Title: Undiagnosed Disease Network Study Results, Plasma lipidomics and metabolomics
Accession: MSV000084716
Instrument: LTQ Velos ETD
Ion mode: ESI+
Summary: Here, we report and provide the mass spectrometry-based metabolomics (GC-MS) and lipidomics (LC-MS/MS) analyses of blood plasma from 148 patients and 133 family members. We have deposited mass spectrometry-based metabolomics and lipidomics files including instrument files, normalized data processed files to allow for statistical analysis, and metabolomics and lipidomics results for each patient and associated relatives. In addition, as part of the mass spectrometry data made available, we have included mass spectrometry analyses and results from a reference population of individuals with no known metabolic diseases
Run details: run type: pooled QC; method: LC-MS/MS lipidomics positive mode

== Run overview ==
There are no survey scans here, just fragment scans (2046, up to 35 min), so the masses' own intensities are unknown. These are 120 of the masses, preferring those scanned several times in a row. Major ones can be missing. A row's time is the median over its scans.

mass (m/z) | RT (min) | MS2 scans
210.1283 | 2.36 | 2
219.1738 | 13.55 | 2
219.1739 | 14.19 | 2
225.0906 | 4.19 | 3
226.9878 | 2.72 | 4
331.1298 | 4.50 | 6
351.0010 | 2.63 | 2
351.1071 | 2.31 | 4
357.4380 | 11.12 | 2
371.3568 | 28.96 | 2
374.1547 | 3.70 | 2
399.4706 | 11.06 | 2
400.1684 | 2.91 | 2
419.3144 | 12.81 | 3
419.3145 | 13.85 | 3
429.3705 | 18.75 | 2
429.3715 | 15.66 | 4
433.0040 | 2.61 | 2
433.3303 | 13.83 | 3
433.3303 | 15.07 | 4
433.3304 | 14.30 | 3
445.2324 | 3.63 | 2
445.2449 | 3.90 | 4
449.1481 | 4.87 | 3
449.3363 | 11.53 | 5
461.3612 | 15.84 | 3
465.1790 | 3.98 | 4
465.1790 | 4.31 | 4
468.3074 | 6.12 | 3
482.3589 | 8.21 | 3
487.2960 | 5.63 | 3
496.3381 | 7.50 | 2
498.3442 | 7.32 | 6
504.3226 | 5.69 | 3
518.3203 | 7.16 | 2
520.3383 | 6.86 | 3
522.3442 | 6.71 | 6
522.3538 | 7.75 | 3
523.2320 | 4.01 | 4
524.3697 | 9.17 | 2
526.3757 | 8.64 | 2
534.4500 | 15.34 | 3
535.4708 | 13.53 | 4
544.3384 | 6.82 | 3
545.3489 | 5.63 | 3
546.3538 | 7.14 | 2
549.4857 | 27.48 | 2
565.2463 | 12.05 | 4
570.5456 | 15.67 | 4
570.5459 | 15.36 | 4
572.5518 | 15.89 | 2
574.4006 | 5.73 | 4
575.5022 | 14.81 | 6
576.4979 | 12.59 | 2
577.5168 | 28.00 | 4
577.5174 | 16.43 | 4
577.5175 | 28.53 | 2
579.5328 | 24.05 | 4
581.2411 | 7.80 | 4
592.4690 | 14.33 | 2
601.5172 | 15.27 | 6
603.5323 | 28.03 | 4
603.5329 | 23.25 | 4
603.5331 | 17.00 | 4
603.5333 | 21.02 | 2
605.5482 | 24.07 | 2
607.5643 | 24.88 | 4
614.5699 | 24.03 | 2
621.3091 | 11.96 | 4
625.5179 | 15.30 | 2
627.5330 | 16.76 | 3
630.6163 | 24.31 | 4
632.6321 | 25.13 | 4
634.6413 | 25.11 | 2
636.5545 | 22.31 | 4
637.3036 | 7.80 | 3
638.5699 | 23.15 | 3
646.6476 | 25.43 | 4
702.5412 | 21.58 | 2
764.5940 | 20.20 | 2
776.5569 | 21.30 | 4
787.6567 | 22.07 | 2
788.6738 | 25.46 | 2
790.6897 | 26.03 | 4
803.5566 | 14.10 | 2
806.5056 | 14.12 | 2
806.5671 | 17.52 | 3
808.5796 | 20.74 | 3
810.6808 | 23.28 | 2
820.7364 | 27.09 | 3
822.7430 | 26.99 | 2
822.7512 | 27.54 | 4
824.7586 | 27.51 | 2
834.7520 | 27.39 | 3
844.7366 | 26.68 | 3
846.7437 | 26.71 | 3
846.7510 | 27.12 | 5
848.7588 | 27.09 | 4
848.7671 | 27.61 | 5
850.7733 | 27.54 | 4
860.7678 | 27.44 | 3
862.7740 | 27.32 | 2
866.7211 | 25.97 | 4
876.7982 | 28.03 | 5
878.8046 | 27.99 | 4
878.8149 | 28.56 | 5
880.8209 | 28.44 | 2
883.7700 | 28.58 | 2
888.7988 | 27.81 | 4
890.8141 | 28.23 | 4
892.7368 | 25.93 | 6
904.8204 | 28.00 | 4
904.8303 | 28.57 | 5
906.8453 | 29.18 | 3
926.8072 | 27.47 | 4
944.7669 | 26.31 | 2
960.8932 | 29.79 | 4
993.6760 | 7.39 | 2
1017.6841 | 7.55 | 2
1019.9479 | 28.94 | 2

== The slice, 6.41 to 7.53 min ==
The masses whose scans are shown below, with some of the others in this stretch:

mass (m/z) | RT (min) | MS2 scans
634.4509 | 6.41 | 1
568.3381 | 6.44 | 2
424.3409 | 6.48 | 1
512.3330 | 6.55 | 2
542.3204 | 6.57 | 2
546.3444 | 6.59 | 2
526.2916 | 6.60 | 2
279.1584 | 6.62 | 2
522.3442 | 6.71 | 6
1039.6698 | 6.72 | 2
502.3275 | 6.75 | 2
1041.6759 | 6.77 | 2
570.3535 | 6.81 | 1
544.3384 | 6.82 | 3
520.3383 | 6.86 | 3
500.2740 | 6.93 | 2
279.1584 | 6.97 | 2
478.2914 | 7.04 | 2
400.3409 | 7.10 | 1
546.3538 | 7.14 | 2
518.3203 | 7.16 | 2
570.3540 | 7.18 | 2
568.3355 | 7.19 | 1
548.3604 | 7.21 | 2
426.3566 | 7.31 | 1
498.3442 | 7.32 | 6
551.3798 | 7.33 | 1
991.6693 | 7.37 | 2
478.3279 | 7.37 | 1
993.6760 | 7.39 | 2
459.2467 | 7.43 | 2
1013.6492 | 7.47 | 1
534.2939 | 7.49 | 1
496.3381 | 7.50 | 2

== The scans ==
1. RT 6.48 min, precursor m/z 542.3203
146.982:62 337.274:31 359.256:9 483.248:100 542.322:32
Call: Ion C26H50NNaO7P+, likely [M+Na]+ of C26H50NO7P; structure open. Likely class: Glycerophospholipids.
Fragment ions:
  146.982 C2H5NaO4P+
  337.274 C21H37O3+
  359.256 C21H36NaO3+
  483.248 C23H41NaO7P+ loss of C3H9N
  542.322 C26H50NNaO7P+ (precursor)

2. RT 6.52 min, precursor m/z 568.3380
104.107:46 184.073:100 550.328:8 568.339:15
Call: Fragments are those of a lysophosphatidylcholine. Mass fits LPC 22:6, C30H50NO7P, as [M+H]+.
Fragment ions:
  104.107 C5H14NO+
  184.073 C5H15NO4P+
  550.328 C30H49NO6P+ loss of H2O
  568.339 C30H51NO7P+ (precursor)

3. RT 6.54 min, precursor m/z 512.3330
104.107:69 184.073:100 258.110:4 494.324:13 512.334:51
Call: Tentatively the lipid LPC 16:0;O (C24H50NO8P, [M+H]+).
Fragment ions:
  104.107 C5H14NO+
  184.073 C5H15NO4P+
  258.110 C8H21NO6P+
  494.324 C24H49NO7P+ loss of H2O
  512.334 C24H51NO8P+ (precursor)

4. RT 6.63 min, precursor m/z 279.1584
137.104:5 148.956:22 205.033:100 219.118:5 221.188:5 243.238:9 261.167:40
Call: The ion is C16H23O4+. A better scan would help confirm this. Much of the strong signal is not assigned to this ion.

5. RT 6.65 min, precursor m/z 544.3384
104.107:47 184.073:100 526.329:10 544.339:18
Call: LPC 20:4, C28H50NO7P, [M+H]+; lysophosphatidylcholine by its class-specific fragments. Double-bond position and branching are not determined.
Fragment ions:
  104.107 C5H14NO+
  184.073 C5H15NO4P+
  526.329 C28H49NO6P+ loss of H2O
  544.339 C28H51NO7P+ (precursor)

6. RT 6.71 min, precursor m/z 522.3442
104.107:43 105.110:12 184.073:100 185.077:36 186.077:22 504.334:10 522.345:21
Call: Tentatively the lipid LPC 18:2 (C26H50NO7P, [M+H]+). The selected precursor is its M+2 isotope peak.

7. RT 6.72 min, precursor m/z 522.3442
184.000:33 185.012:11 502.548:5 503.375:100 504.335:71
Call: Best ion formula, uncertain: C26H51NO7P+. The selected precursor is its M+2 isotope peak.

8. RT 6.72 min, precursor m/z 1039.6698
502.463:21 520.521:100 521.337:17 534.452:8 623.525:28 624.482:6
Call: Best ion formula, uncertain: C52H101N2O14P2+. A better scan would help confirm this. Much of the strong signal is not assigned to this ion.

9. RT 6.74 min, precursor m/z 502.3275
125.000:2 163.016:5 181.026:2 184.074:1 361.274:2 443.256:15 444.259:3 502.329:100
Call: Best ion formula, uncertain: C26H49NO6P+.
Fragment ions:
  125.000 C2H6O4P+
  163.016 C5H8O4P+
  181.026 C5H10O5P+
  184.074 C5H15NO4P+
  361.274 C23H37O3+
  443.256 C23H40O6P+ loss of C3H9N
  502.329 C26H49NO6P+ (precursor)

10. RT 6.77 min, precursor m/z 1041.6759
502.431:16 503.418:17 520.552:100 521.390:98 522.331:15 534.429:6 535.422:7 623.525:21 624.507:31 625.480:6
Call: Best ion formula, uncertain: C52H101N2O14P2+. The selected precursor is its M+2 isotope peak.

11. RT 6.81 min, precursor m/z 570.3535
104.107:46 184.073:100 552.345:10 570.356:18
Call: Fragments are those of a lysophosphatidylcholine. Mass fits LPC 22:5, C30H52NO7P, as [M+H]+.
Fragment ions:
  104.107 C5H14NO+
  184.073 C5H15NO4P+
  552.345 C30H51NO6P+ loss of H2O
  570.356 C30H53NO7P+ (precursor)

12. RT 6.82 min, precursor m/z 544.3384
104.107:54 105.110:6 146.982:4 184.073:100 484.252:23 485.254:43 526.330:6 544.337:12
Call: Likely the lipid LPC 20:4 (C28H50NO7P, [M+H]+).
Fragment ions:
  104.107 C5H14NO+
  184.073 C5H15NO4P+
  526.330 C28H49NO6P+ loss of H2O
  544.337 C28H51NO7P+ (precursor)

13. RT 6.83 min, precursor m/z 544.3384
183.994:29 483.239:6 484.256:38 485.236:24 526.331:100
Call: Best ion formula, uncertain: C28H51NO7P+.

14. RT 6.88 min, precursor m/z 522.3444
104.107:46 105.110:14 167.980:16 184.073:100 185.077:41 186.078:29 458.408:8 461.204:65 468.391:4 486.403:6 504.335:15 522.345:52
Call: Best ion formula, uncertain: C26H51NO7P+. The selected precursor is its M+2 isotope peak.

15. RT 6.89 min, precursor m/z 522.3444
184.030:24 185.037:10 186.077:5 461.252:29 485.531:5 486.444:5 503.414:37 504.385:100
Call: Best ion formula, uncertain: C26H51NO7P+. The selected precursor is its M+2 isotope peak.

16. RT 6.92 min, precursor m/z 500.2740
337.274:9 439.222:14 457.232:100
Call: Tentatively the lipid LPE 18:2 (C23H44NO7P, [M+Na]+).
Fragment ions:
  337.274 C21H37O3+
  439.222 C21H37NaO6P+ loss of C2H7NO
  457.232 C21H39NaO7P+ loss of C2H5N

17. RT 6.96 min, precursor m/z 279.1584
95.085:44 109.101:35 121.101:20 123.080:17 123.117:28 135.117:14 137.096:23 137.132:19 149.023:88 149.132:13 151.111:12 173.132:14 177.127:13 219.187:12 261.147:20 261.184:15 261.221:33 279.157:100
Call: Ion C16H23O4+, likely [M+H]+ of C16H22O4; structure open. Likely class: Benzene and substituted derivatives.
Candidates for C16H22O4 [M+H]+, with the chance of each:
  Dibutyl phthalate, CCCCOC(=O)c1ccccc1C(=O)OCCCC (0.20)
  Diisobutyl phthalate, CC(C)COC(=O)c1ccccc1C(=O)OCC(C)C (0.11)
  MEHP, CCCCC(CC)COC(=O)c1ccccc1C(=O)O (0.06)
  Octyl hydrogen phthalate, CCCCCCCCOC(=O)c1ccccc1C(=O)O (0.04)
  something else (0.59)
Fragment ions:
  95.085 C7H11+
  109.101 C8H13+
  121.101 C9H13+
  123.080 C8H11O+
  123.117 C9H15+
  135.117 C10H15+
  137.096 C9H13O+
  137.132 C10H17+
  149.023 C8H5O3+
  149.132 C11H17+
  151.111 C10H15O+
  173.132 C13H17+
  177.127 C12H17O+
  261.147 C16H21O3+ loss of H2O
  279.157 C16H23O4+ (precursor)

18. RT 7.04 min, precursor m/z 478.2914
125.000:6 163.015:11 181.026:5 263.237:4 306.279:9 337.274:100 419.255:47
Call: lysophosphatidylethanolamine; LPE 18:2; C23H44NO7P; [M+H]+.
Fragment ions:
  163.015 C5H8O4P+
  181.026 C5H10O5P+
  263.237 C18H31O+
  306.279 C20H36NO+
  337.274 C21H37O3+
  419.255 C21H40O6P+ loss of C2H5NO

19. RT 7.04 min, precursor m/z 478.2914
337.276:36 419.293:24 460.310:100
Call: The ion is C23H45NO7P+. A better scan would help confirm this. Much of the strong signal is not assigned to this ion.

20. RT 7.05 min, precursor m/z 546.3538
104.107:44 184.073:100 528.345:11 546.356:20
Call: [M+H]+ of LPC 20:3, C28H52NO7P (rule-based lipid annotation).
Fragment ions:
  104.107 C5H14NO+
  184.073 C5H15NO4P+
  528.345 C28H51NO6P+ loss of H2O
  546.356 C28H53NO7P+ (precursor)

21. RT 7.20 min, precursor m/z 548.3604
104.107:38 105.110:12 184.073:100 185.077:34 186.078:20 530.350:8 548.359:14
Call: Tentatively the lipid LPC 20:3 (C28H52NO7P, [M+H]+). The selected precursor is its M+2 isotope peak.

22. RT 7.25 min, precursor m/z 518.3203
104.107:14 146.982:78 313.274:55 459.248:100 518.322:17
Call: Tentatively the lipid LPC 16:0 (C24H50NO7P, [M+Na]+).
Fragment ions:
  104.107 C5H14NO+
  146.982 C2H5NaO4P+
  313.274 C19H37O3+
  459.248 C21H41NaO7P+ loss of C3H9N
  518.322 C24H50NNaO7P+ (precursor)

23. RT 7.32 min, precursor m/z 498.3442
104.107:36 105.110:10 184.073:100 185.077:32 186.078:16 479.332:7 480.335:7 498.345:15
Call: Best ion formula, uncertain: C24H51NO7P+. The selected precursor is its M+2 isotope peak.

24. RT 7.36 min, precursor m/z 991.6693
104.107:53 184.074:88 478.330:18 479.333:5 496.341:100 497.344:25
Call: The ion is C48H101N2O14P2+.
Fragment ions:
  104.107 C5H14NO+
  184.074 C5H15NO4P+
  478.330 C31H44NO3+

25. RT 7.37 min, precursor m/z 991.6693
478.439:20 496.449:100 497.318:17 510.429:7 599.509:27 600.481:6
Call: Best ion formula, uncertain: C48H101N2O14P2+.
Fragment ions:
  478.439 C27H61NO3P+

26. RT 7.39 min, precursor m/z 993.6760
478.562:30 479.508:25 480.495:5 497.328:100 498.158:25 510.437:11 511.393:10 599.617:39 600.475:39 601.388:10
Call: The ion is C48H101N2O14P2+. The selected precursor is its M+2 isotope peak.

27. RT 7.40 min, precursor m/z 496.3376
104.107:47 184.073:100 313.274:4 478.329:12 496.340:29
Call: Lipid: LPC 16:0 (C24H50NO7P, [M+H]+).
Fragment ions:
  104.107 C5H14NO+
  184.073 C5H15NO4P+
  313.274 C19H37O3+
  478.329 C24H49NO6P+ loss of H2O
  496.340 C24H51NO7P+ (precursor)

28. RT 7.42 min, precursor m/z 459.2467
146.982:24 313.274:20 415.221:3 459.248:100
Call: [M+Na]+ of C21H41O7P; a weak lead is C=COP(=O)(O)OCC(O)COC(=O)CCCCCCCCCCCCCCC or something close to it. Likely class: Glycerophospholipids.
Candidates for C21H41O7P [M+Na]+, with the chance of each:
  C=COP(=O)(O)OCC(O)COC(=O)CCCCCCCCCCCCCCC (0.25)
  CCCCCCCCCCCCCCCC(=O)OCC(O)COP1(=O)OCCO1 (in silico) (0.10)
  something else (0.65)
Fragment ions:
  146.982 C2H5NaO4P+
  313.274 C19H37O3+
  415.221 C19H37NaO6P+ loss of C2H4O
  459.248 C21H41NaO7P+ (precursor)

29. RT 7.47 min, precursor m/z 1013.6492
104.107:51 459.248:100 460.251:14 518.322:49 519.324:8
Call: Appears at about the same time as scan 27, and together they fit one molecule, C24H50NO7P, as [M+H]+ there and [2M+Na]+ here. So this ion is probably C48H100N2NaO14P2+.
Fragment ions:
  104.107 C5H14NO+
  518.322 C24H50NNaO7P+

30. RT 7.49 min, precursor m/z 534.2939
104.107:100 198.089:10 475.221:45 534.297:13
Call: Comes out with scan 27, and the two masses fit one molecule, C24H50NO7P, as [M+H]+ there and [M+K]+ here. Tentatively the lipid LPC 16:0 (C24H50NO7P, [M+K]+).
Fragment ions:
  104.107 C5H14NO+
  475.221 C21H41KO7P+ loss of C3H9N
  534.297 C24H50KNO7P+ (precursor)

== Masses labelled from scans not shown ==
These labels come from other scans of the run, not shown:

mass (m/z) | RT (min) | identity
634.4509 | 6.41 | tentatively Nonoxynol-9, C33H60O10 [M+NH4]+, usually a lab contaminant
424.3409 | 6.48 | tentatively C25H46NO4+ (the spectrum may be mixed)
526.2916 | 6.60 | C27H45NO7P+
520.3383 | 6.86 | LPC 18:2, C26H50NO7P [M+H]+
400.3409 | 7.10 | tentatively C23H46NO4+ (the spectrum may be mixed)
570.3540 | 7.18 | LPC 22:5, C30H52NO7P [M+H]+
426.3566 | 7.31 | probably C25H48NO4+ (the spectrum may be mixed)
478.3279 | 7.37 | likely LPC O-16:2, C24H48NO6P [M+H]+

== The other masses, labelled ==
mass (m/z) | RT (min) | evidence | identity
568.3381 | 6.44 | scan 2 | LPC 22:6, C30H50NO7P [M+H]+
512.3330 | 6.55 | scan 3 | tentatively LPC 16:0;O, C24H50NO8P [M+H]+
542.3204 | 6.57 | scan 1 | probably C26H50NO7P [M+Na]+
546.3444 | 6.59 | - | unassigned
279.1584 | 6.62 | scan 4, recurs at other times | probably C16H23O4+ (the spectrum may be mixed) (perhaps background, or a peak's tail)
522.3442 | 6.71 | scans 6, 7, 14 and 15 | perhaps an isotope peak of C26H51NO7P+
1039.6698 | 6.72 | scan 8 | tentatively C52H101N2O14P2+ (the spectrum may be mixed)
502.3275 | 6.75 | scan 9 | tentatively C26H49NO6P+
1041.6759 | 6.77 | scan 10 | perhaps an isotope peak of C52H101N2O14P2+
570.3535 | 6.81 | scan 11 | LPC 22:5, C30H52NO7P [M+H]+
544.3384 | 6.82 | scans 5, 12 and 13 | LPC 20:4, C28H50NO7P [M+H]+
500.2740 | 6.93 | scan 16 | tentatively LPE 18:2, C23H44NO7P [M+Na]+
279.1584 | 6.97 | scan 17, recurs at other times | probably C16H22O4 [M+H]+ (perhaps background, or a peak's tail)
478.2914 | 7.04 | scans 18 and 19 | LPE 18:2, C23H44NO7P [M+H]+
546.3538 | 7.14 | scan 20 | LPC 20:3, C28H52NO7P [M+H]+
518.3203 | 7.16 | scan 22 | tentatively LPC 16:0, C24H50NO7P [M+Na]+
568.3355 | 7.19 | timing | probably [M+Na]+ of the molecule that gives 546.3538 (LPC 20:3)
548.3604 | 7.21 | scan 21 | perhaps an isotope peak of C28H53NO7P+
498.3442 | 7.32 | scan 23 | perhaps an isotope peak of C24H51NO7P+
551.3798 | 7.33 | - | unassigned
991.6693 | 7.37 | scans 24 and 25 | C48H101N2O14P2+
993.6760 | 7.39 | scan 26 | perhaps an isotope peak of C48H101N2O14P2+
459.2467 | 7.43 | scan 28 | tentatively C=COP(=O)(O)OCC(O)COC(=O)CCCCCCCCCCCCCCC or an isomer, C21H41O7P [M+Na]+
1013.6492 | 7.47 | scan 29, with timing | probably [2M+Na]+ of the molecule that gives 496.3381 (LPC 16:0)
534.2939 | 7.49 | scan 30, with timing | probably [M+K]+ of the molecule that gives 496.3381 (LPC 16:0)
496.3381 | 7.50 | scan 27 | LPC 16:0, C24H50NO7P [M+H]+

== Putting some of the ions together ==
- At 7.14 min, 2 masses probably come from one molecule, LPC 20:3 (C28H52NO7P): 546.3538 [M+H]+ and 568.3355 [M+Na]+.
- At 7.50 min, 3 masses probably come from one molecule, LPC 16:0 (C24H50NO7P): 496.3381 [M+H]+, 534.2939 [M+K]+ and 1013.6492 [2M+Na]+.